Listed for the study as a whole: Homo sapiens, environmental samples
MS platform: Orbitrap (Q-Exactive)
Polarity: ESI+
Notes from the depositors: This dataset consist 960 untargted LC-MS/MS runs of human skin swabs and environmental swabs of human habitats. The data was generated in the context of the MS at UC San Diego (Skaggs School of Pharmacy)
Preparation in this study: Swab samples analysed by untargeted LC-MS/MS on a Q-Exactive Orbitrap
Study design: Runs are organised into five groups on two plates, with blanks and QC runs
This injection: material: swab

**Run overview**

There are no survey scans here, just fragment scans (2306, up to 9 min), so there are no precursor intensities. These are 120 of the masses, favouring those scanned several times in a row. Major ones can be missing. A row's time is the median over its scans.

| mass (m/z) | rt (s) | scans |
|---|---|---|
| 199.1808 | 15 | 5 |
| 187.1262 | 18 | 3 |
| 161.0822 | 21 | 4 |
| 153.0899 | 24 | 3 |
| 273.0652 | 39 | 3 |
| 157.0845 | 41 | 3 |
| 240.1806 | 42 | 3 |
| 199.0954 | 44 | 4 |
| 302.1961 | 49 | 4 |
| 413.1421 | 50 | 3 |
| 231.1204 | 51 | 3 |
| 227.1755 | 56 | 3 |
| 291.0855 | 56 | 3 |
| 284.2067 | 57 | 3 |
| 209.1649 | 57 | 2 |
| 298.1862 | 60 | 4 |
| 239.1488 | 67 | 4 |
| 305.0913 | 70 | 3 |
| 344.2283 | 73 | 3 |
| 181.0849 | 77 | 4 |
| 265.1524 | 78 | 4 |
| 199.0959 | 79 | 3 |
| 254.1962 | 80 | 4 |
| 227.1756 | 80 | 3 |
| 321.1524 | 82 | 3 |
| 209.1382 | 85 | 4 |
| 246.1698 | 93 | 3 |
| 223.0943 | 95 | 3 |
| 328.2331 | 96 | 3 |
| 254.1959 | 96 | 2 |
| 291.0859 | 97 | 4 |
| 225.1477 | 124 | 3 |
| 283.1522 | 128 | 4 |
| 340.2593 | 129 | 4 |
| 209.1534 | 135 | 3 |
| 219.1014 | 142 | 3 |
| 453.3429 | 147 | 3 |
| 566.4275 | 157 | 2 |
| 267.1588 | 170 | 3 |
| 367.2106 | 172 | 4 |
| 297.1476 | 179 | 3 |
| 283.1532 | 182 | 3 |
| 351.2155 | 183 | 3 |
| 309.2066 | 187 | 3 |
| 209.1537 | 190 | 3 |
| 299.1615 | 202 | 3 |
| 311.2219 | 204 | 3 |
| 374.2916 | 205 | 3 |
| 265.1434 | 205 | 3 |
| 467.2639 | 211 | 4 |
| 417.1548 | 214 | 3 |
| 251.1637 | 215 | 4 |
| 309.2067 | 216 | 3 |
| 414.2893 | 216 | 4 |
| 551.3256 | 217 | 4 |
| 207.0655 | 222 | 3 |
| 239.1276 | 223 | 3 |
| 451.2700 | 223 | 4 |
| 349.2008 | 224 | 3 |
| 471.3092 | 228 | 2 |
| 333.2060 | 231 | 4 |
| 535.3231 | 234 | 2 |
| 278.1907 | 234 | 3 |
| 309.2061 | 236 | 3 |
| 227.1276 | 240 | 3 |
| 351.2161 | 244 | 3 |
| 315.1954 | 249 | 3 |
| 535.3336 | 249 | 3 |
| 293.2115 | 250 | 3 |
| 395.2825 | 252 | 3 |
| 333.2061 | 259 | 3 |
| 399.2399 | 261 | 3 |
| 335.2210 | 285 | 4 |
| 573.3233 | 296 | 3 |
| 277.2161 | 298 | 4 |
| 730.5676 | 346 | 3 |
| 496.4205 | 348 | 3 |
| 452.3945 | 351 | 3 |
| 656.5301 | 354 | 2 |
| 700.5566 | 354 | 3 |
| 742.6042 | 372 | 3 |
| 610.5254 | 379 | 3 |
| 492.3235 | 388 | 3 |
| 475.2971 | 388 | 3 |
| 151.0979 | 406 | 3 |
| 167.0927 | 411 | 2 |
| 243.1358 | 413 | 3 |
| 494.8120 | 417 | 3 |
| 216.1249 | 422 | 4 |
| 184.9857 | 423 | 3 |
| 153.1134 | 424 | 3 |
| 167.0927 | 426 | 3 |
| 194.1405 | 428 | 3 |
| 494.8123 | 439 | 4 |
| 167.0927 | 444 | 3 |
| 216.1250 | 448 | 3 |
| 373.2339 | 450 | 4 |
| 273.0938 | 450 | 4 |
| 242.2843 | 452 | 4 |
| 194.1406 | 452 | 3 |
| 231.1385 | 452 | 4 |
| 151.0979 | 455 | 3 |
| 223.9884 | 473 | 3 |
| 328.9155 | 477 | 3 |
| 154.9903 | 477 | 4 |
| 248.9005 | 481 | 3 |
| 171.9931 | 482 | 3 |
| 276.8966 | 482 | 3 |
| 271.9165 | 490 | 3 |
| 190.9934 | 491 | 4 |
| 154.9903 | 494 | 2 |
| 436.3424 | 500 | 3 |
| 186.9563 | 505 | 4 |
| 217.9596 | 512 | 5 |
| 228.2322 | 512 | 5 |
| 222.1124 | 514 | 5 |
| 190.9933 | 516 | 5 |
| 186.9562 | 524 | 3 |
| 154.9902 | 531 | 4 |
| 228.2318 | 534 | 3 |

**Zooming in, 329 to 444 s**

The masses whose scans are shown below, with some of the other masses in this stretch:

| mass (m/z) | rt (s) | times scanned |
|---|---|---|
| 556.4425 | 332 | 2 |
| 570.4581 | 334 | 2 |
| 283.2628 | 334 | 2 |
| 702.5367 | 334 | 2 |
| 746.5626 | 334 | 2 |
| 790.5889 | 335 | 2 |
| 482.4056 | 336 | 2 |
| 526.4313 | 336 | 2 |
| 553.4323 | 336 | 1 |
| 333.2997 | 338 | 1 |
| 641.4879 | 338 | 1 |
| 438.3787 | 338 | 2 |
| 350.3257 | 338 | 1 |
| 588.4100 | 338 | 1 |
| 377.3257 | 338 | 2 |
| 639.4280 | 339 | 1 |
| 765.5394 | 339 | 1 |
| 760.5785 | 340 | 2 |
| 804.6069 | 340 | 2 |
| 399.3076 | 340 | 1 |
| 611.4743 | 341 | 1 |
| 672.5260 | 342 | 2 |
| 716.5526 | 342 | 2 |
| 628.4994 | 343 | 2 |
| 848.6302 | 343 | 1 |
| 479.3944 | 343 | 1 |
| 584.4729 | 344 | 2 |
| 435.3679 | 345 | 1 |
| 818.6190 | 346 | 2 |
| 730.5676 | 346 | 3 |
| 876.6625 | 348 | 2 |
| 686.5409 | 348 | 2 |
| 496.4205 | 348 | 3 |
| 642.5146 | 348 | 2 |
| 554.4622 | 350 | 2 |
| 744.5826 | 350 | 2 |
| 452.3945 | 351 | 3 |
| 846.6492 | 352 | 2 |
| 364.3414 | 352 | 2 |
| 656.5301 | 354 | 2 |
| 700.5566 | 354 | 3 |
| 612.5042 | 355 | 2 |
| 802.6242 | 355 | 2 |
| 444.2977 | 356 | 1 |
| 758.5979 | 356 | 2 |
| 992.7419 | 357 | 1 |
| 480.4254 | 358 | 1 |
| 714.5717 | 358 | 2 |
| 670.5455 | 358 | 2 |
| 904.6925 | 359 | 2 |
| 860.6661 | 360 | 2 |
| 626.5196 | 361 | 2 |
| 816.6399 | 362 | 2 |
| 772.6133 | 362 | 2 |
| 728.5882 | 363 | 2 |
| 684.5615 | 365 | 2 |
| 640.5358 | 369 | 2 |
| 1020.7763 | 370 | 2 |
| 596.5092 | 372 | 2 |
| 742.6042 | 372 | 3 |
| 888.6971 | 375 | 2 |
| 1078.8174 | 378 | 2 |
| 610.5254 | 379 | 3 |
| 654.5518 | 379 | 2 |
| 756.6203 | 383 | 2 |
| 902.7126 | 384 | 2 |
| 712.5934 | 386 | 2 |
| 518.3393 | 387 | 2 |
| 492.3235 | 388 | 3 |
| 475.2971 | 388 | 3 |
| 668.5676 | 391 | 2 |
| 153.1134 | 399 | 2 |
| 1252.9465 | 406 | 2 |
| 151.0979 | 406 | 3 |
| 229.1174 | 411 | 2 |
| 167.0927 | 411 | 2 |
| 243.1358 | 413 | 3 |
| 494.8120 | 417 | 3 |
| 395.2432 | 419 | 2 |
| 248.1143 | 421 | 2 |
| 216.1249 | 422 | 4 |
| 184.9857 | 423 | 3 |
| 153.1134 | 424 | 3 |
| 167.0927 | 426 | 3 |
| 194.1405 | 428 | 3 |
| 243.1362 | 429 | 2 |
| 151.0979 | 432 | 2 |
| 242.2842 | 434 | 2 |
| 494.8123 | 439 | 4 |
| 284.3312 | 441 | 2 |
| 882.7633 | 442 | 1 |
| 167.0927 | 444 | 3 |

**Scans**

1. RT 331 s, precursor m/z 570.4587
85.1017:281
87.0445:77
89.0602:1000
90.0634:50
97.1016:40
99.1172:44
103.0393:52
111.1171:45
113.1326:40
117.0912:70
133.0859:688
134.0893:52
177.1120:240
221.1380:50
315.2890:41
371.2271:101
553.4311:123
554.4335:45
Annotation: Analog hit: Polidocanol | CCCCCCCCCCCCOCCOCCOCCOCCOCCOCCOCCOCCOCCO | [M+NH4]+ | delta -30.0106 | -CH2O. (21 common, 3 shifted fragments) Formula C29H60O9, [M+NH4]+. The formula is firmer than the structure.
Fragment ions: 553.4311 = C29H61O9+ (loss of NH3); 371.2271 = C16H35O9+; 221.1380 = C10H21O5+; 177.1120 = C8H17O4+; 117.0912 = C6H13O2+; 113.1326 = C8H17+; 111.1171 = C8H15+; 99.1172 = C7H15+; 97.1016 = C7H13+; 89.0602 = C4H9O2+; 87.0445 = C4H7O2+; 85.1017 = C6H13+

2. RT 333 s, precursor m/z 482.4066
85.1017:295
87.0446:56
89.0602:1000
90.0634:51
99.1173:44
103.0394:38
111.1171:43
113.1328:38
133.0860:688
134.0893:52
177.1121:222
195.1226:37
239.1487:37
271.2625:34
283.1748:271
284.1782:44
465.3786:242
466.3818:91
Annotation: Ion C25H56NO7+, likely [M+NH4]+ of C25H52O7; structure open. Class: Organooxygen compounds.
Fragment ions: 465.3786 = C25H53O7+ (loss of NH3); 283.1748 = C12H27O7+; 111.1171 = C8H15+; 99.1173 = C7H15+; 87.0446 = C4H7O2+; 85.1017 = C6H13+

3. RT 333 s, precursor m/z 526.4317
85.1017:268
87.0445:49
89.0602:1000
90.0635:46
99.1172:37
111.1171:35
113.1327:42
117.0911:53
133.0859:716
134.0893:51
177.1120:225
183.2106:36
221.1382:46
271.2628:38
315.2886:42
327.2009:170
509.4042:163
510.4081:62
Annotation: Ion C27H60NO8+, likely [M+NH4]+ of C27H56O8; structure open. Class: Organooxygen compounds.
Possible structures for C27H56O8 [M+NH4]+ (probability): 19% CCCCCCCCCCCCCOCCOCCOCCOCCOCCOCCOCCO; 10% CCCCCCCCCCCC(C)OCCOCCOCCOCCOCCOCCOCCO (in silico); 71% other
Fragment ions: 509.4042 = C27H57O8+ (loss of NH3); 327.2009 = C14H31O8+; 117.0911 = C6H13O2+; 113.1327 = C8H17+; 87.0445 = C4H7O2+; 85.1017 = C6H13+

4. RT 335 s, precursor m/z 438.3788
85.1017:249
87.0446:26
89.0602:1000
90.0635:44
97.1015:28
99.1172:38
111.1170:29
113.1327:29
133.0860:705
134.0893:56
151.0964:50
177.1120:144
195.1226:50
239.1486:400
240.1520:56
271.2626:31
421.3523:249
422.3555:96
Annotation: Ion C23H52NO6+, likely [M+NH4]+ of C23H48O6; structure open. Class: Organooxygen compounds.
Fragment ions: 421.3523 = C23H49O6+ (loss of NH3); 239.1486 = C10H23O6+; 195.1226 = C8H19O5+; 151.0964 = C6H15O4+; 85.1017 = C6H13+

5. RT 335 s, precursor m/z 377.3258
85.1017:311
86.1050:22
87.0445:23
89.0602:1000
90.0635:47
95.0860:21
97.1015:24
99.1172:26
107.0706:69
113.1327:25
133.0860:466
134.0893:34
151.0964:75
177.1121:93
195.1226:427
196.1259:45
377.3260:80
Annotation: Composition C21H45O5+; not identified further. Class: Organooxygen compounds.
Fragment ions: 377.3260 = C21H45O5+ (precursor); 195.1226 = C8H19O5+; 151.0964 = C6H15O4+; 107.0706 = C4H11O3+; 85.1017 = C6H13+

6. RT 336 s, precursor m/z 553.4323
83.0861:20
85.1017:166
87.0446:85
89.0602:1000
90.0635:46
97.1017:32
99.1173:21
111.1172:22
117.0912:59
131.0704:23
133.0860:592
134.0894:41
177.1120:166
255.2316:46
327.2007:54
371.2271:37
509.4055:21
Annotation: Appears at about the same time as scan 1, and together they fit one molecule, C29H60O9, as [M+NH4]+ there and [M+H]+ here. The ion is then C29H61O9+.
Possible structures for C29H60O9 [M+H]+ (probability): 28% CCCCCCCCCCCCCOCCOCCOCCOCCOCCOCCOCCOCCO; 72% other
Fragment ions: 327.2007 = C14H31O8+; 255.2316 = C16H31O2+; 177.1120 = C8H17O4+; 117.0912 = C6H13O2+; 89.0602 = C4H9O2+; 87.0446 = C4H7O2+; 85.1017 = C6H13+

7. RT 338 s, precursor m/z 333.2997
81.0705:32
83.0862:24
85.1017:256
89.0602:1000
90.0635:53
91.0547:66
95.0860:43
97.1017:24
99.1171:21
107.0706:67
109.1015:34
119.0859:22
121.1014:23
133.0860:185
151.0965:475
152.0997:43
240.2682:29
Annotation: [M+H]+ of C19H40O4; a weak lead is 2-[2-(2-tridecoxyethoxy)ethoxy]ethanol, CCCCCCCCCCCCCOCCOCCOCCO or something close to it. Class: Organooxygen compounds.
Fragment ions: 151.0965 = C6H15O4+; 107.0706 = C4H11O3+; 95.0860 = C7H11+; 91.0547 = C7H7+; 85.1017 = C6H13+

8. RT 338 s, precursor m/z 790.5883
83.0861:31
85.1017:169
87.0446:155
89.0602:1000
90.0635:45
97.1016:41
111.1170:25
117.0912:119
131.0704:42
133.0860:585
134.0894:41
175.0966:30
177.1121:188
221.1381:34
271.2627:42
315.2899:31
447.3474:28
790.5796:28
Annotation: Ion C39H84NO14+, likely [M+NH4]+ of C39H80O14; structure open.
Possible structures for C39H80O14 [M+NH4]+ (probability): 45% CCCCCCCCCCCCCOCCOCCOCCOCCOCCOCCOCCOCCOCCOCCOCCOCCOCCO; 5% CC(C)CCCCCCCCCCOCCOCCOCCOCCOCCOCCOCCOCCOCCOCCOCCOCCOCCO; 50% other
Fragment ions: 271.2627 = C17H35O2+; 177.1121 = C8H17O4+; 131.0704 = C6H11O3+; 117.0912 = C6H13O2+; 97.1016 = C7H13+; 89.0602 = C4H9O2+; 87.0446 = C4H7O2+; 85.1017 = C6H13+

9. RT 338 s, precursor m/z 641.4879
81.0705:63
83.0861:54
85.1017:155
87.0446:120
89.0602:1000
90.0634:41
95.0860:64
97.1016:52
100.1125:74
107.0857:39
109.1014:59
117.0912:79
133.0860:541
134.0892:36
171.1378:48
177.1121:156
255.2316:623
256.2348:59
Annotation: Low-mass fragments fit 117.0912 C6H13O2+, 109.1014 C8H13+, 100.1125 C6H14N+, 97.1016 C7H13+, 95.0860 C7H11+, 89.0602 C4H9O2+, 87.0446 C4H7O2+, 85.1017 C6H13+, 83.0861 C6H11+, 81.0705 C6H9+. Often a marker: 89.0602 (polyethylene glycol unit); isomers are possible. Formula: undetermined. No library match.

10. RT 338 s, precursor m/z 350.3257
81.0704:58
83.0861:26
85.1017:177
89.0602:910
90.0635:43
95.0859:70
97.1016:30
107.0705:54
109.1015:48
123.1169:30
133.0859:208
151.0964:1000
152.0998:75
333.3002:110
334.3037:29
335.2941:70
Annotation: Elutes with scan 7, and the two masses fit one molecule, C19H40O4, as [M+H]+ there and [M+NH4]+ here. [M+NH4]+ of C19H40O4; a weak lead is 2-[2-(2-tridecoxyethoxy)ethoxy]ethanol, CCCCCCCCCCCCCOCCOCCOCCO or something close to it. Class: Organooxygen compounds.
Fragment ions: 333.3002 = C19H41O4+ (loss of NH3); 151.0964 = C6H15O4+; 109.1015 = C8H13+; 107.0705 = C4H11O3+; 95.0859 = C7H11+; 85.1017 = C6H13+; 81.0704 = C6H9+

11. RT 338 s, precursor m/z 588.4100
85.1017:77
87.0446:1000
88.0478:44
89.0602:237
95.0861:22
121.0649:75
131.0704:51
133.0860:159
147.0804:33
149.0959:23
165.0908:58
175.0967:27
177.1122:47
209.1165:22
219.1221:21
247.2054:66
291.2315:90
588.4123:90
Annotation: [M+NH4]+ of C31H54O9; best candidate, uncertain: CCCCCCCCCc1ccc(OCCOCCOCCOCCOCCOCCOCCOC(C)=O)cc1. Class: Phenol ethers.
Possible structures for C31H54O9 [M+NH4]+ (probability): 63% CCCCCCCCCc1ccc(OCCOCCOCCOCCOCCOCCOCCOC(C)=O)cc1; 4% CCCCCCCCCc1ccc(OCCOCCOCCOCCOCCOCCOCCOCC=O)cc1; 4% CCCCCCCCCc1ccc(OCCOCCOCCOCCOCCOCCOCCCC(=O)O)cc1; 29% other
Fragment ions: 588.4123 = C31H58NO9+ (precursor); 291.2315 = C19H31O2+; 247.2054 = C17H27O+; 165.0908 = C10H13O2+; 131.0704 = C6H11O3+; 121.0649 = C8H9O+; 87.0446 = C4H7O2+; 85.1017 = C6H13+

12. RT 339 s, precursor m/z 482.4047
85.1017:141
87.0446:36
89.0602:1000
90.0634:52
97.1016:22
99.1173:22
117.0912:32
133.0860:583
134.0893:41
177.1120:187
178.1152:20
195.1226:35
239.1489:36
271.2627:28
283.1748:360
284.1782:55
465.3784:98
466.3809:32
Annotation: Ion C25H56NO7+, likely [M+NH4]+ of C25H52O7; structure open. Class: Organooxygen compounds.
Possible structures for C25H52O7 [M+NH4]+ (probability): 27% CCCCCCCCCCCCCOCCOCCOCCOCCOCCOCCO; 8% CCCCCCCCCCCC(C)OCCOCCOCCOCCOCCOCCO (in silico); 65% other
Fragment ions: 465.3784 = C25H53O7+ (loss of NH3); 283.1748 = C12H27O7+; 85.1017 = C6H13+

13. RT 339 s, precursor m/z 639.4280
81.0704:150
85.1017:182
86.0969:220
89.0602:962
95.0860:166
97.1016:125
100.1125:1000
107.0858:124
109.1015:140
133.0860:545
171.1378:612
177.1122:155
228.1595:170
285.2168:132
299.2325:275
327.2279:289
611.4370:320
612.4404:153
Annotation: Ion formula probably C33H59N4O8+. A better scan would help confirm this.
Possible structures for C33H58N4O8 [M+H]+ (probability): 18% Sporidesmolide-I, CC(C)CC1N=C(O)C(C(C)C)N=C(O)C(C(C)C)OC(=O)C(CC(C)C)N(C)C(=O)C(C(C)C)N=C(O)C(C(C)C)OC1=O; 8% CC(C)CC1NC(=O)C(C(C)C)NC(=O)CC(C)COC(=O)C(CC(C)C)N(C)C(=O)C(C(C)C)NC(=O)C(C(C)C)OC1=O; 74% other
Fragment ions: 611.4370 = C32H59N4O7+ (loss of CO); 327.2279 = C17H31N2O4+; 299.2325 = C16H31N2O3+; 285.2168 = C15H29N2O3+; 228.1595 = C12H22NO3+; 171.1378 = C10H19O2+; 109.1015 = C8H13+; 107.0858 = C8H11+; 100.1125 = C6H14N+; 97.1016 = C7H13+; 95.0860 = C7H11+; 86.0969 = C5H12N+; 85.1017 = C6H13+; 81.0704 = C6H9+

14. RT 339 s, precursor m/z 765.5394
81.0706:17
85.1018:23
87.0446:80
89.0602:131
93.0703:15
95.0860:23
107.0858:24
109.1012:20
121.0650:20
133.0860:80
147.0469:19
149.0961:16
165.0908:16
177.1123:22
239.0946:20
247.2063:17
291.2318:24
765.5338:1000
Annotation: Low-mass fragments fit 109.1012 C8H13+, 107.0858 C8H11+, 95.0860 C7H11+, 93.0703 C7H9+, 89.0602 C4H9O2+, 87.0446 C4H7O2+, 85.1018 C6H13+, 81.0706 C6H9+. Often a marker: 89.0602 (polyethylene glycol unit); isomers are possible. Formula: undetermined. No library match.

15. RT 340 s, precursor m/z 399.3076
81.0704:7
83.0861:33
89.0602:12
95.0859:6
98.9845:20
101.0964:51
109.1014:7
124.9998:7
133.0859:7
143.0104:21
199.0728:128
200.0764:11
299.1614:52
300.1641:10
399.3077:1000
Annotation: Ion formula probably C21H44NaO5+. A better scan would help confirm this.

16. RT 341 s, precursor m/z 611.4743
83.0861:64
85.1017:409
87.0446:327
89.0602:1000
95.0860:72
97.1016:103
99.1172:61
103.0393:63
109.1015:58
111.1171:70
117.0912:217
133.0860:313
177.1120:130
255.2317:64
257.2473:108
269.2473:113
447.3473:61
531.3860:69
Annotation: Ion formula probably C32H67O10+. This ion alone may not settle the call.
Fragment ions: 269.2473 = C17H33O2+; 257.2473 = C16H33O2+; 255.2317 = C16H31O2+; 177.1120 = C8H17O4+; 117.0912 = C6H13O2+; 111.1171 = C8H15+; 109.1015 = C8H13+; 103.0393 = C4H7O3+; 99.1172 = C7H15+; 97.1016 = C7H13+; 95.0860 = C7H11+; 89.0602 = C4H9O2+; 87.0446 = C4H7O2+; 85.1017 = C6H13+; 83.0861 = C6H11+

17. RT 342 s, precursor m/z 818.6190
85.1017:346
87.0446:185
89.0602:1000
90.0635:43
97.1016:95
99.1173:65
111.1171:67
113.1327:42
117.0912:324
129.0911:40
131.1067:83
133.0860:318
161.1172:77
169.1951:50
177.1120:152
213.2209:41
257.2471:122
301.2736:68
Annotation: Ion C41H88NO14+, likely [M+NH4]+ of C41H84O14; structure open. Class: Organooxygen compounds.
Possible structures for C41H84O14 [M+NH4]+ (probability): 21% CCCCCCCCCCOCC(C)OCC(C)OCC(C)OCC(C)OCC(C)OCCOCCOCCOCCOCCOCCOCCOCCO (in silico); 79% other
Fragment ions: 301.2736 = C18H37O3+; 257.2471 = C16H33O2+; 213.2209 = C14H29O+; 177.1120 = C8H17O4+; 169.1951 = C12H25+; 161.1172 = C8H17O3+; 131.1067 = C7H15O2+; 129.0911 = C7H13O2+; 117.0912 = C6H13O2+; 113.1327 = C8H17+; 111.1171 = C8H15+; 99.1173 = C7H15+; 97.1016 = C7H13+; 89.0602 = C4H9O2+; 87.0446 = C4H7O2+; 85.1017 = C6H13+

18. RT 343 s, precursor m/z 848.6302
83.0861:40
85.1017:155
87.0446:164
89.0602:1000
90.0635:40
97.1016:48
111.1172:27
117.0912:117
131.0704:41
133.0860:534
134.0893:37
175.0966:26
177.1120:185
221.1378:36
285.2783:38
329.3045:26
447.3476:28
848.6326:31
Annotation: Ion C42H90NO15+, likely [M+NH4]+ of C42H86O15; structure open. Class: Organooxygen compounds.
Possible structures for C42H86O15 [M+NH4]+ (probability): 47% CCCCCCCCCCCCCCOCCOCCOCCOCCOCCOCCOCCOCCOCCOCCOCCOCCOCCOCCO; 53% other
Fragment ions: 848.6326 = C42H90NO15+ (precursor); 177.1120 = C8H17O4+; 131.0704 = C6H11O3+; 117.0912 = C6H13O2+; 97.1016 = C7H13+; 89.0602 = C4H9O2+; 87.0446 = C4H7O2+; 85.1017 = C6H13+; 83.0861 = C6H11+

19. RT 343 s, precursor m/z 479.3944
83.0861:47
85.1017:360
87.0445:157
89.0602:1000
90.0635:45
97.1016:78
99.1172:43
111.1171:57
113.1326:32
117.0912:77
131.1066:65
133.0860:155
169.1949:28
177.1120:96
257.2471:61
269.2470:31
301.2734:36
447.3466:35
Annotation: [M+H]+ of C26H54O7; a weak lead is 3,6,9,12,15,18-Hexaoxadotriacontan-1-ol, CCCCCCCCCCCCCCOCCOCCOCCOCCOCCOCCO or something close to it.
Fragment ions: 257.2471 = C16H33O2+; 131.1066 = C7H15O2+; 117.0912 = C6H13O2+; 111.1171 = C8H15+; 99.1172 = C7H15+; 97.1016 = C7H13+; 87.0445 = C4H7O2+; 85.1017 = C6H13+; 83.0861 = C6H11+

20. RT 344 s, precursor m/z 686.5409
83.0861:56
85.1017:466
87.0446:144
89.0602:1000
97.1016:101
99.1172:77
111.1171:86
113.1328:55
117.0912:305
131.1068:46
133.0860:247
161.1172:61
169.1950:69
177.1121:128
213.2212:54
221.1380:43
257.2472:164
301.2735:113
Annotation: [M+NH4]+ of C35H72O11; a weak lead is CCCCCCCCCCCCCCCOCCOCCOCCOCCOCCOCCOCCOCCOCCOCCO or something close to it. Class: Organooxygen compounds.
Fragment ions: 301.2735 = C18H37O3+; 257.2472 = C16H33O2+; 221.1380 = C10H21O5+; 213.2212 = C14H29O+; 177.1121 = C8H17O4+; 169.1950 = C12H25+; 161.1172 = C8H17O3+; 131.1068 = C7H15O2+; 117.0912 = C6H13O2+; 113.1328 = C8H17+; 111.1171 = C8H15+; 99.1172 = C7H15+; 97.1016 = C7H13+; 89.0602 = C4H9O2+; 87.0446 = C4H7O2+; 85.1017 = C6H13+; 83.0861 = C6H11+

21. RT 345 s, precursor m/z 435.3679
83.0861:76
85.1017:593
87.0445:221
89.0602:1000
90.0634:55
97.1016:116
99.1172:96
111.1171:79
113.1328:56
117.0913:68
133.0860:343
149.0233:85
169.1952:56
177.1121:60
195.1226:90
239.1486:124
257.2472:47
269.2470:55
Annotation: [M+H]+ of C24H50O6; a weak lead is CCCCCCCCCCCCCCOCCOCCOCCOCCOCCO or something close to it. Class: Organooxygen compounds.
Fragment ions: 257.2472 = C16H33O2+; 239.1486 = C10H23O6+; 195.1226 = C8H19O5+; 169.1952 = C12H25+; 117.0913 = C6H13O2+; 113.1328 = C8H17+; 111.1171 = C8H15+; 99.1172 = C7H15+; 97.1016 = C7H13+; 87.0445 = C4H7O2+; 85.1017 = C6H13+; 83.0861 = C6H11+

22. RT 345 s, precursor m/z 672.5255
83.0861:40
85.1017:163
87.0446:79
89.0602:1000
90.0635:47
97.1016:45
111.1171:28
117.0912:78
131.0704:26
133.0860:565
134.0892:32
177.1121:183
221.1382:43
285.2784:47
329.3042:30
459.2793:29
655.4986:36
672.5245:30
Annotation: Ion C34H74NO11+, likely [M+NH4]+ of C34H70O11; structure open. Class: Organooxygen compounds.
Possible structures for C34H70O11 [M+NH4]+ (probability): 28% CCCCCCCCCCCCCCOCCOCCOCCOCCOCCOCCOCCOCCOCCOCCO; 5% CCCCCCCCCCCCC(C)OCCOCCOCCOCCOCCOCCOCCOCCOCCOCCO (in silico); 67% other
Fragment ions: 672.5245 = C34H74NO11+ (precursor); 285.2784 = C18H37O2+; 221.1382 = C10H21O5+; 177.1121 = C8H17O4+; 117.0912 = C6H13O2+; 97.1016 = C7H13+; 89.0602 = C4H9O2+; 87.0446 = C4H7O2+; 85.1017 = C6H13+; 83.0861 = C6H11+

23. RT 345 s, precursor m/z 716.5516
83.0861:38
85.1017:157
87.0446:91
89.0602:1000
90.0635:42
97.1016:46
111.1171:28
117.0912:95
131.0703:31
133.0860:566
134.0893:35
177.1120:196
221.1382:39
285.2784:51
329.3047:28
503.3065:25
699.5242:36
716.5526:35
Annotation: Ion C36H78NO12+, likely [M+NH4]+ of C36H74O12; structure open. Class: Organooxygen compounds.
Possible structures for C36H74O12 [M+NH4]+ (probability): 46% CCCCCCCCCCCCCCOCCOCCOCCOCCOCCOCCOCCOCCOCCOCCOCCO; 54% other
Fragment ions: 716.5526 = C36H78NO12+ (precursor); 285.2784 = C18H37O2+; 177.1120 = C8H17O4+; 117.0912 = C6H13O2+; 97.1016 = C7H13+; 89.0602 = C4H9O2+; 87.0446 = C4H7O2+; 85.1017 = C6H13+

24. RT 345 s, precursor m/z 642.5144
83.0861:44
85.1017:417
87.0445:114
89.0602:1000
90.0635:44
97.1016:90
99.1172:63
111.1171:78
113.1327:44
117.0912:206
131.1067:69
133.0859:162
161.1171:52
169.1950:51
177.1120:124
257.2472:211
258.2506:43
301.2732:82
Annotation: Ion C33H72NO10+, likely [M+NH4]+ of C33H68O10; structure open. Class: Organooxygen compounds.
Possible structures for C33H68O10 [M+NH4]+ (probability): 17% CCCCCCCCCCCCOCCOCCOCCOCCOCCOCCOCCOCCOCCOC(C)C; 83% other
Fragment ions: 301.2732 = C18H37O3+; 257.2472 = C16H33O2+; 177.1120 = C8H17O4+; 169.1950 = C12H25+; 161.1171 = C8H17O3+; 131.1067 = C7H15O2+; 117.0912 = C6H13O2+; 113.1327 = C8H17+; 111.1171 = C8H15+; 99.1172 = C7H15+; 97.1016 = C7H13+; 89.0602 = C4H9O2+; 87.0445 = C4H7O2+; 85.1017 = C6H13+; 83.0861 = C6H11+

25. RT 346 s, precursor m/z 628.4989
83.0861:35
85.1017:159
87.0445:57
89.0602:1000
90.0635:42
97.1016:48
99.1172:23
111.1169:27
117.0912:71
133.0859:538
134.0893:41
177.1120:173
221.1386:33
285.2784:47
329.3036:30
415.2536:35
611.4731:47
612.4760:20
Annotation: [M+NH4]+ of C32H66O10; a weak lead is CCCCCCCCCCCCCCOCCOCCOCCOCCOCCOCCOCCOCCOCCO or something close to it.
Fragment ions: 611.4731 = C32H67O10+ (loss of NH3); 285.2784 = C18H37O2+; 177.1120 = C8H17O4+; 117.0912 = C6H13O2+; 97.1016 = C7H13+; 89.0602 = C4H9O2+; 87.0445 = C4H7O2+; 85.1017 = C6H13+

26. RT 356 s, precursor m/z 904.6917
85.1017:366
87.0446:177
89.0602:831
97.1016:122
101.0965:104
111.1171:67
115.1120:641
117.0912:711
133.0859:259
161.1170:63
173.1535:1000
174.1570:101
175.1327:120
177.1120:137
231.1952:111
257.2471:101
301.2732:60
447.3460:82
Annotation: Ion formula probably C46H98NO15+.
Possible structures for C46H94O15 [M+NH4]+ (probability): 43% CCCCOCC(C)OCC(C)OCC(C)OCC(C)OCC(C)OCC(C)OCC(C)OCC(C)OCC(C)OCC(C)OCC(C)OCC(C)OCC(C)OCC(C)O; 9% CCCCOC(C)COC(C)COC(C)COC(C)COC(C)COC(C)COC(C)COC(C)COC(C)COC(C)COC(C)COC(C)COC(C)COC(C)CO; 48% other
Fragment ions: 447.3460 = C28H47O4+; 301.2732 = C18H37O3+; 257.2471 = C16H33O2+; 231.1952 = C13H27O3+; 177.1120 = C8H17O4+; 175.1327 = C9H19O3+; 173.1535 = C10H21O2+; 161.1170 = C8H17O3+; 117.0912 = C6H13O2+; 115.1120 = C7H15O+; 111.1171 = C8H15+; 101.0965 = C6H13O+; 97.1016 = C7H13+; 89.0602 = C4H9O2+; 87.0446 = C4H7O2+; 85.1017 = C6H13+

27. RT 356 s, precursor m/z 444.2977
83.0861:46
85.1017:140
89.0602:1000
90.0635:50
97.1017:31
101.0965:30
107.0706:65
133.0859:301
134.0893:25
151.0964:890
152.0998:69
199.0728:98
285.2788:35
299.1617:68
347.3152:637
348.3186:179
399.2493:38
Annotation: [M+NH4]+ of C20H42O7S; probably 2-[2-(2-tetradecoxyethoxy)ethoxy]ethyl hydrogen sulfate, CCCCCCCCCCCCCCOCCOCCOCCOS(=O)(=O)O or a near isomer. Class: Organic sulfuric acids and derivatives.
Fragment ions: 347.3152 = C20H43O4+ (loss of H3NO3S); 151.0964 = C6H15O4+; 107.0706 = C4H11O3+; 89.0602 = C4H9O2+; 85.1017 = C6H13+; 83.0861 = C6H11+

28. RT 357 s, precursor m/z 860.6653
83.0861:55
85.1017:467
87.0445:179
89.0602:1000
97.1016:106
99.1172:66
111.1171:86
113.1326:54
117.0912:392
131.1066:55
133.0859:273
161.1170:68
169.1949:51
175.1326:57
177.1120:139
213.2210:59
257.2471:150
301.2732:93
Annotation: [M+NH4]+ of C44H90O14; a weak lead is CCCCCCCCCCCCCCCCCCOCCOCCOCCOCCOCCOCCOCCOCCOCCOCCOCCOCCOCCO or something close to it. Class: Organooxygen compounds.
Fragment ions: 301.2732 = C18H37O3+; 257.2471 = C16H33O2+; 213.2210 = C14H29O+; 177.1120 = C8H17O4+; 175.1326 = C9H19O3+; 169.1949 = C12H25+; 161.1170 = C8H17O3+; 131.1066 = C7H15O2+; 117.0912 = C6H13O2+; 113.1326 = C8H17+; 111.1171 = C8H15+; 99.1172 = C7H15+; 97.1016 = C7H13+; 89.0602 = C4H9O2+; 87.0445 = C4H7O2+; 85.1017 = C6H13+; 83.0861 = C6H11+

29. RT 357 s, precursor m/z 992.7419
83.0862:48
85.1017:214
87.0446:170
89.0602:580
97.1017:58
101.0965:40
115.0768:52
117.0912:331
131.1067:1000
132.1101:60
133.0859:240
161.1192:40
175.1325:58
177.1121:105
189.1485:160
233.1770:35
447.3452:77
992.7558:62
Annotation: Ion C50H106NO17+, likely [M+NH4]+ of C50H102O17; structure open. A better scan would help confirm this.
Possible structures for C50H102O17 [M+NH4]+ (probability): 42% CCCCCCCCCCCCCCCCCCOCCOCCOCCOCCOCCOCCOCCOCCOCCOCCOCCOCCOCCOCCOCCOCCO; 4% CC(C)CCCCCCCCCCCCCCCOCCOCCOCCOCCOCCOCCOCCOCCOCCOCCOCCOCCOCCOCCOCCOCCO; 54% other
Fragment ions: 992.7558 = C50H106NO17+ (precursor); 447.3452 = C28H47O4+; 189.1485 = C10H21O3+; 177.1121 = C8H17O4+; 175.1325 = C9H19O3+; 131.1067 = C7H15O2+; 117.0912 = C6H13O2+; 101.0965 = C6H13O+; 97.1017 = C7H13+; 89.0602 = C4H9O2+; 87.0446 = C4H7O2+; 85.1017 = C6H13+; 83.0862 = C6H11+

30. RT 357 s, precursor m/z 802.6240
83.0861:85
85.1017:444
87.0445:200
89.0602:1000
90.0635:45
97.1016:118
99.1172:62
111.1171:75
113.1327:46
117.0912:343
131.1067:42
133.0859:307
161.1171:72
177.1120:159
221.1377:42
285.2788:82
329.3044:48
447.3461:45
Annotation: [M+NH4]+ of C41H84O13; a weak lead is CCCCCCCCCCCCCCCCCOCCOCCOCCOCCOCCOCCOCCOCCOCCOCCOCCOCCO or something close to it. Class: Organooxygen compounds.
Fragment ions: 329.3044 = C20H41O3+; 285.2788 = C18H37O2+; 221.1377 = C10H21O5+; 177.1120 = C8H17O4+; 161.1171 = C8H17O3+; 131.1067 = C7H15O2+; 117.0912 = C6H13O2+; 113.1327 = C8H17+; 111.1171 = C8H15+; 99.1172 = C7H15+; 97.1016 = C7H13+; 89.0602 = C4H9O2+; 87.0445 = C4H7O2+; 85.1017 = C6H13+; 83.0861 = C6H11+

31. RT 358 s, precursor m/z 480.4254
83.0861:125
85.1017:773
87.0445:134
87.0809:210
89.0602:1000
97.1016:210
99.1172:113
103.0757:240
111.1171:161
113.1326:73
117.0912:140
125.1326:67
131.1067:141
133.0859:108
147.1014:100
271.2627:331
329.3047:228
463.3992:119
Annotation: Ion C26H58NO6+, likely [M+NH4]+ of C26H54O6; structure open. Class: Organooxygen compounds.
Possible structures for C26H54O6 [M+NH4]+ (probability): 10% CCCCCCCCCCCCOCCOCC(C)OCC(C)OCC(C)OCC(C)O (in silico); 90% other
Fragment ions: 463.3992 = C26H55O6+ (loss of NH3); 147.1014 = C7H15O3+; 131.1067 = C7H15O2+; 125.1326 = C9H17+; 117.0912 = C6H13O2+; 113.1326 = C8H17+; 111.1171 = C8H15+; 103.0757 = C5H11O2+; 99.1172 = C7H15+; 97.1016 = C7H13+; 87.0809 = C5H11O+; 87.0445 = C4H7O2+; 85.1017 = C6H13+; 83.0861 = C6H11+

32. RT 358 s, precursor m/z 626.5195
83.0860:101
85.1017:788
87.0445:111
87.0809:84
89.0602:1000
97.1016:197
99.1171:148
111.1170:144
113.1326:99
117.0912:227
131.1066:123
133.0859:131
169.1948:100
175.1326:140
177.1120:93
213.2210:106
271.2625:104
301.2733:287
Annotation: Ion C33H72NO9+, likely [M+NH4]+ of C33H68O9; structure open. Class: Organooxygen compounds.
Possible structures for C33H68O9 [M+NH4]+ (probability): 8% CCCCCCCCCCCCOCCOCCOCCOC(C)COC(C)COC(C)COC(C)COC(C)CO (in silico); 3% CCCCCCCCCCCCOCCOCCOCCOCC(C)OCC(C)OCC(C)OCC(C)OCC(C)O (in silico); 89% other
Fragment ions: 301.2733 = C18H37O3+; 271.2625 = C17H35O2+; 213.2210 = C14H29O+; 175.1326 = C9H19O3+; 169.1948 = C12H25+; 131.1066 = C7H15O2+; 117.0912 = C6H13O2+; 113.1326 = C8H17+; 111.1170 = C8H15+; 99.1171 = C7H15+; 97.1016 = C7H13+; 87.0809 = C5H11O+; 87.0445 = C4H7O2+; 85.1017 = C6H13+; 83.0860 = C6H11+

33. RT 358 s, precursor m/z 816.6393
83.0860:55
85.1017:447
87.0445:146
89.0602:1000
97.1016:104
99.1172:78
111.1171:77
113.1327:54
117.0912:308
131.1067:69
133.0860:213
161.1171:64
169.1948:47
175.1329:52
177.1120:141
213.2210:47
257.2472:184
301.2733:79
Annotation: [M+NH4]+ of C42H86O13; a weak lead is CCCCCCCCCCCCCOCCOCCOCCOCCOCCOCCOCCOCCOCCOCCOCCOCCOCCCCC or something close to it. Class: Organooxygen compounds.
Fragment ions: 301.2733 = C18H37O3+; 257.2472 = C16H33O2+; 213.2210 = C14H29O+; 177.1120 = C8H17O4+; 175.1329 = C9H19O3+; 169.1948 = C12H25+; 161.1171 = C8H17O3+; 131.1067 = C7H15O2+; 117.0912 = C6H13O2+; 113.1327 = C8H17+; 111.1171 = C8H15+; 99.1172 = C7H15+; 97.1016 = C7H13+; 89.0602 = C4H9O2+; 87.0445 = C4H7O2+; 85.1017 = C6H13+; 83.0860 = C6H11+

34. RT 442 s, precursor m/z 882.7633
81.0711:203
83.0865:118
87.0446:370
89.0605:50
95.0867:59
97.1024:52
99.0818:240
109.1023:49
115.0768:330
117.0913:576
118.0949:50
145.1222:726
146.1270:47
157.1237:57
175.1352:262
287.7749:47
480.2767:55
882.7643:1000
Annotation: Ion formula probably C55H102NaO6+.

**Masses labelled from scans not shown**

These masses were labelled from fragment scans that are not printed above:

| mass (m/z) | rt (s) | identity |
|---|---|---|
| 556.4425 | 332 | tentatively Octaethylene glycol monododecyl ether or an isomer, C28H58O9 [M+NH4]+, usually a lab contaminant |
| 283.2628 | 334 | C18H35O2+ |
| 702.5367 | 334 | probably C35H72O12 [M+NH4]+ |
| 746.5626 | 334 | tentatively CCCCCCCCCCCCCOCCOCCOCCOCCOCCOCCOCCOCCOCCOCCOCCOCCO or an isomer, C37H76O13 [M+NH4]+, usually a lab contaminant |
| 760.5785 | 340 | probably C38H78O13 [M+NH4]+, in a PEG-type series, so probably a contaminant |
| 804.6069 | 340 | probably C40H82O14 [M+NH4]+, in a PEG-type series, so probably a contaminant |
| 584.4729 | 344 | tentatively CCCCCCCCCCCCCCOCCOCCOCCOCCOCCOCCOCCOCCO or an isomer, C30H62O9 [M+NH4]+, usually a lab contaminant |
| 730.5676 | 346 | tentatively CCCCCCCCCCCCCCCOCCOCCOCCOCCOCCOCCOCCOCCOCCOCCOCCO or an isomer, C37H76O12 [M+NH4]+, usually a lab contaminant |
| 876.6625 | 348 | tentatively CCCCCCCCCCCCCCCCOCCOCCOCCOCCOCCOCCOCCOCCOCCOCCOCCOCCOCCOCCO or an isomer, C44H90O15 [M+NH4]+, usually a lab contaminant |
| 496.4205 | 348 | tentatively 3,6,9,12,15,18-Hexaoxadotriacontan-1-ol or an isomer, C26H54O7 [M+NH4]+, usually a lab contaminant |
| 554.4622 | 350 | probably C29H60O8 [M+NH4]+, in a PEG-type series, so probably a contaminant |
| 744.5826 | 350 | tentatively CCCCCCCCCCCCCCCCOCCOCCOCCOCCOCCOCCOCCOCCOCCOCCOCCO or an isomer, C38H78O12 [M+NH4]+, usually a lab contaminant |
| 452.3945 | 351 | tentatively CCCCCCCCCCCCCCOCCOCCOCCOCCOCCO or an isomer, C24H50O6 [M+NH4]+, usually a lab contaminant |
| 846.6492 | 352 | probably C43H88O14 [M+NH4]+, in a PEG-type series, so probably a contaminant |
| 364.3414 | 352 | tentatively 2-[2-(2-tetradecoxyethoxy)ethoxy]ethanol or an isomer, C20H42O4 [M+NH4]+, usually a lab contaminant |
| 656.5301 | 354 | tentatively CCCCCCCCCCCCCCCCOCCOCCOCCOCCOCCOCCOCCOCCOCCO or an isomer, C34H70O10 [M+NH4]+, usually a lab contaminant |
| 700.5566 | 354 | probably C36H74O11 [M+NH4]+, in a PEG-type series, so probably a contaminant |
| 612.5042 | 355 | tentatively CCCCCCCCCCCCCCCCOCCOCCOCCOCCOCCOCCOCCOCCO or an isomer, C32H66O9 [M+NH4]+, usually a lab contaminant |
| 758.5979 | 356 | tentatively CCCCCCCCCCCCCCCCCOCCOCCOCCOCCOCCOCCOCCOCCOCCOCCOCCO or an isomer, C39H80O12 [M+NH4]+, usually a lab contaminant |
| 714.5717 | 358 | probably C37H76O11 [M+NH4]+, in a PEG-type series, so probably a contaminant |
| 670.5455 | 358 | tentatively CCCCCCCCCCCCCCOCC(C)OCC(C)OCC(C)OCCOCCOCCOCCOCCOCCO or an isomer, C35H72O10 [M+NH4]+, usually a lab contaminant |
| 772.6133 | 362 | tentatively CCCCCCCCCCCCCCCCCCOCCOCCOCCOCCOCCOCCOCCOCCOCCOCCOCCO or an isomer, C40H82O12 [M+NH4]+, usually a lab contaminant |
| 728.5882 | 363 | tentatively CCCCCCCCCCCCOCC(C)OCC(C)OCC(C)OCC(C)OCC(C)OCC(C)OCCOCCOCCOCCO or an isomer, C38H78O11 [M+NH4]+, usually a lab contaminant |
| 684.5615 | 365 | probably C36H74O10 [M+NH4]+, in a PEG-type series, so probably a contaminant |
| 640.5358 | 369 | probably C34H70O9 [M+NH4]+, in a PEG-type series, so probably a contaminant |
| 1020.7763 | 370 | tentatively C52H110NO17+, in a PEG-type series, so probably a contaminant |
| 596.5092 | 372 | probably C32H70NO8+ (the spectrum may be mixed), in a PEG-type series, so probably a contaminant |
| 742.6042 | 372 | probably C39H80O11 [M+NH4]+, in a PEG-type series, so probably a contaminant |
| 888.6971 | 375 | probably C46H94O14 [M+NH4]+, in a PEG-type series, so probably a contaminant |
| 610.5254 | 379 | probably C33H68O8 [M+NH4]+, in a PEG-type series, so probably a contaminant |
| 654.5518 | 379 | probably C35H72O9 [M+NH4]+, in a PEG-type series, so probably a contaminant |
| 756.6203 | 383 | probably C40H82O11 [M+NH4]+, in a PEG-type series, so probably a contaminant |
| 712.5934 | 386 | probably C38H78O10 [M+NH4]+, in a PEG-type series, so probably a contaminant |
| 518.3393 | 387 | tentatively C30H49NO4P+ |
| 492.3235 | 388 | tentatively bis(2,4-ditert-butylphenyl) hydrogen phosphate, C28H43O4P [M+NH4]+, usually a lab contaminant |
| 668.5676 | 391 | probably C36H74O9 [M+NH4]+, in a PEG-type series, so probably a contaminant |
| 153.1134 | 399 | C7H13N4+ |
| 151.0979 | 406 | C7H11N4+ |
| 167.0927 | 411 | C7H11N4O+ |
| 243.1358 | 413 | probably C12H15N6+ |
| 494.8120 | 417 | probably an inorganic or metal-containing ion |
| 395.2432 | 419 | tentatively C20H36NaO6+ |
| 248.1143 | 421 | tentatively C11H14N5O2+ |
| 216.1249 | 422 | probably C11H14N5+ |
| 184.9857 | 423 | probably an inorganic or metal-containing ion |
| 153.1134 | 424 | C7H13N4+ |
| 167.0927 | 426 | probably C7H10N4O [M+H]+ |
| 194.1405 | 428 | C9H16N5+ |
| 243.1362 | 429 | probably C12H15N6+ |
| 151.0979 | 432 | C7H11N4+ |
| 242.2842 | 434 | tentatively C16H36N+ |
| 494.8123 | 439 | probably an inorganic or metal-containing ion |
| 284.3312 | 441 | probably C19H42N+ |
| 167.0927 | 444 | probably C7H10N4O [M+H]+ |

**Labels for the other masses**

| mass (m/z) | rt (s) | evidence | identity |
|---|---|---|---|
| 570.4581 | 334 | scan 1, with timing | probably [M+NH4]+ of the molecule that gives 553.4323 (C29H60O9), in a PEG-type series, so probably a contaminant |
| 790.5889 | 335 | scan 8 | probably C39H80O14 [M+NH4]+ |
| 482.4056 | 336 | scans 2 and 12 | probably C25H52O7 [M+NH4]+, in a PEG-type series, so probably a contaminant |
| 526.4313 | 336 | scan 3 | probably C27H56O8 [M+NH4]+, in a PEG-type series, so probably a contaminant |
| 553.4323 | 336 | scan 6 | probably C29H60O9 [M+H]+, in a PEG-type series, so probably a contaminant |
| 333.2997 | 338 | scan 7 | tentatively 2-[2-(2-tridecoxyethoxy)ethoxy]ethanol or an isomer, C19H40O4 [M+H]+, usually a lab contaminant |
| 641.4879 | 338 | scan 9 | unassigned |
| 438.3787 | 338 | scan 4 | probably C23H48O6 [M+NH4]+, in a PEG-type series, so probably a contaminant |
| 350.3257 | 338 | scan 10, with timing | probably [M+NH4]+ of the molecule that gives 333.2997 (tentatively 2-[2-(2-tridecoxyethoxy)ethoxy]ethanol or an isomer), usually a lab contaminant |
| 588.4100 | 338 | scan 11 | tentatively CCCCCCCCCc1ccc(OCCOCCOCCOCCOCCOCCOCCOC(C)=O)cc1, C31H54O9 [M+NH4]+, usually a lab contaminant |
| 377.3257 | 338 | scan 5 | C21H45O5+, in a PEG-type series, so probably a contaminant |
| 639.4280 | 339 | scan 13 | tentatively C33H59N4O8+ |
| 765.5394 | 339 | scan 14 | unassigned |
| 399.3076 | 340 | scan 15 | tentatively C21H44NaO5+ |
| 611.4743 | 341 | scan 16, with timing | probably [M+H]+ of the molecule that gives 628.4994 (tentatively CCCCCCCCCCCCCCOCCOCCOCCOCCOCCOCCOCCOCCOCCO or an isomer), usually a lab contaminant |
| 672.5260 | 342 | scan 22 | probably C34H70O11 [M+NH4]+, in a PEG-type series, so probably a contaminant |
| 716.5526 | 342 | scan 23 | probably C36H74O12 [M+NH4]+, in a PEG-type series, so probably a contaminant |
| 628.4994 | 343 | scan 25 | tentatively CCCCCCCCCCCCCCOCCOCCOCCOCCOCCOCCOCCOCCOCCO or an isomer, C32H66O10 [M+NH4]+, usually a lab contaminant |
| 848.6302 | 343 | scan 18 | probably C42H86O15 [M+NH4]+, in a PEG-type series, so probably a contaminant |
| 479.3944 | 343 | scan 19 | tentatively 3,6,9,12,15,18-Hexaoxadotriacontan-1-ol or an isomer, C26H54O7 [M+H]+, usually a lab contaminant |
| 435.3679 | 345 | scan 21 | tentatively CCCCCCCCCCCCCCOCCOCCOCCOCCOCCO or an isomer, C24H50O6 [M+H]+, usually a lab contaminant |
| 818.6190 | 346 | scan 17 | probably C41H84O14 [M+NH4]+, in a PEG-type series, so probably a contaminant |
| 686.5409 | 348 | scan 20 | tentatively CCCCCCCCCCCCCCCOCCOCCOCCOCCOCCOCCOCCOCCOCCOCCO or an isomer, C35H72O11 [M+NH4]+, usually a lab contaminant |
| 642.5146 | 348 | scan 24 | probably C33H68O10 [M+NH4]+, in a PEG-type series, so probably a contaminant |
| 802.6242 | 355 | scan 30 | tentatively CCCCCCCCCCCCCCCCCOCCOCCOCCOCCOCCOCCOCCOCCOCCOCCOCCOCCO or an isomer, C41H84O13 [M+NH4]+, usually a lab contaminant |
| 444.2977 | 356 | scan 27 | likely 2-[2-(2-tetradecoxyethoxy)ethoxy]ethyl hydrogen sulfate or an isomer, C20H42O7S [M+NH4]+, usually a lab contaminant |
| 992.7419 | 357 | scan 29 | probably C50H102O17 [M+NH4]+ |
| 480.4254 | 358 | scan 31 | probably C26H54O6 [M+NH4]+, in a PEG-type series, so probably a contaminant |
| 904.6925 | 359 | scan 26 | tentatively C46H98NO15+, in a PEG-type series, so probably a contaminant |
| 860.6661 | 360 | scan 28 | tentatively CCCCCCCCCCCCCCCCCCOCCOCCOCCOCCOCCOCCOCCOCCOCCOCCOCCOCCOCCO or an isomer, C44H90O14 [M+NH4]+, usually a lab contaminant |
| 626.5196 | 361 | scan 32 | probably C33H68O9 [M+NH4]+, in a PEG-type series, so probably a contaminant |
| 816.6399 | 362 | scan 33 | tentatively CCCCCCCCCCCCCOCCOCCOCCOCCOCCOCCOCCOCCOCCOCCOCCOCCOCCCCC or an isomer, C42H86O13 [M+NH4]+, usually a lab contaminant |
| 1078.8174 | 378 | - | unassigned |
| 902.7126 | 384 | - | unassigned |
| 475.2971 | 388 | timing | probably [M+H]+ of the molecule that gives 492.3235 (C28H43O4P), usually a lab contaminant |
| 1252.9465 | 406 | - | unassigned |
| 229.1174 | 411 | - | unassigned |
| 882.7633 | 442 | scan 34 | perhaps an isotope peak of C55H102NaO6+ |

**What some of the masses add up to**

- At 336 s, 2 masses probably come from one molecule, C29H60O9, in a PEG-type series, so probably a contaminant: 553.4323 [M+H]+ and 570.4581 [M+NH4]+.
- At 338 s, 2 masses probably come from one molecule, tentatively 2-[2-(2-tridecoxyethoxy)ethoxy]ethanol or an isomer (C19H40O4), usually a lab contaminant: 333.2997 [M+H]+ and 350.3257 [M+NH4]+.
- At 343 s, 2 masses probably come from one molecule, tentatively CCCCCCCCCCCCCCOCCOCCOCCOCCOCCOCCOCCOCCOCCO or an isomer (C32H66O10), usually a lab contaminant: 628.4994 [M+NH4]+ and 611.4743 [M+H]+.
- At 388 s, 2 masses probably come from one molecule, tentatively bis(2,4-ditert-butylphenyl) hydrogen phosphate (C28H43O4P), usually a lab contaminant: 492.3235 [M+NH4]+ and 475.2971 [M+H]+.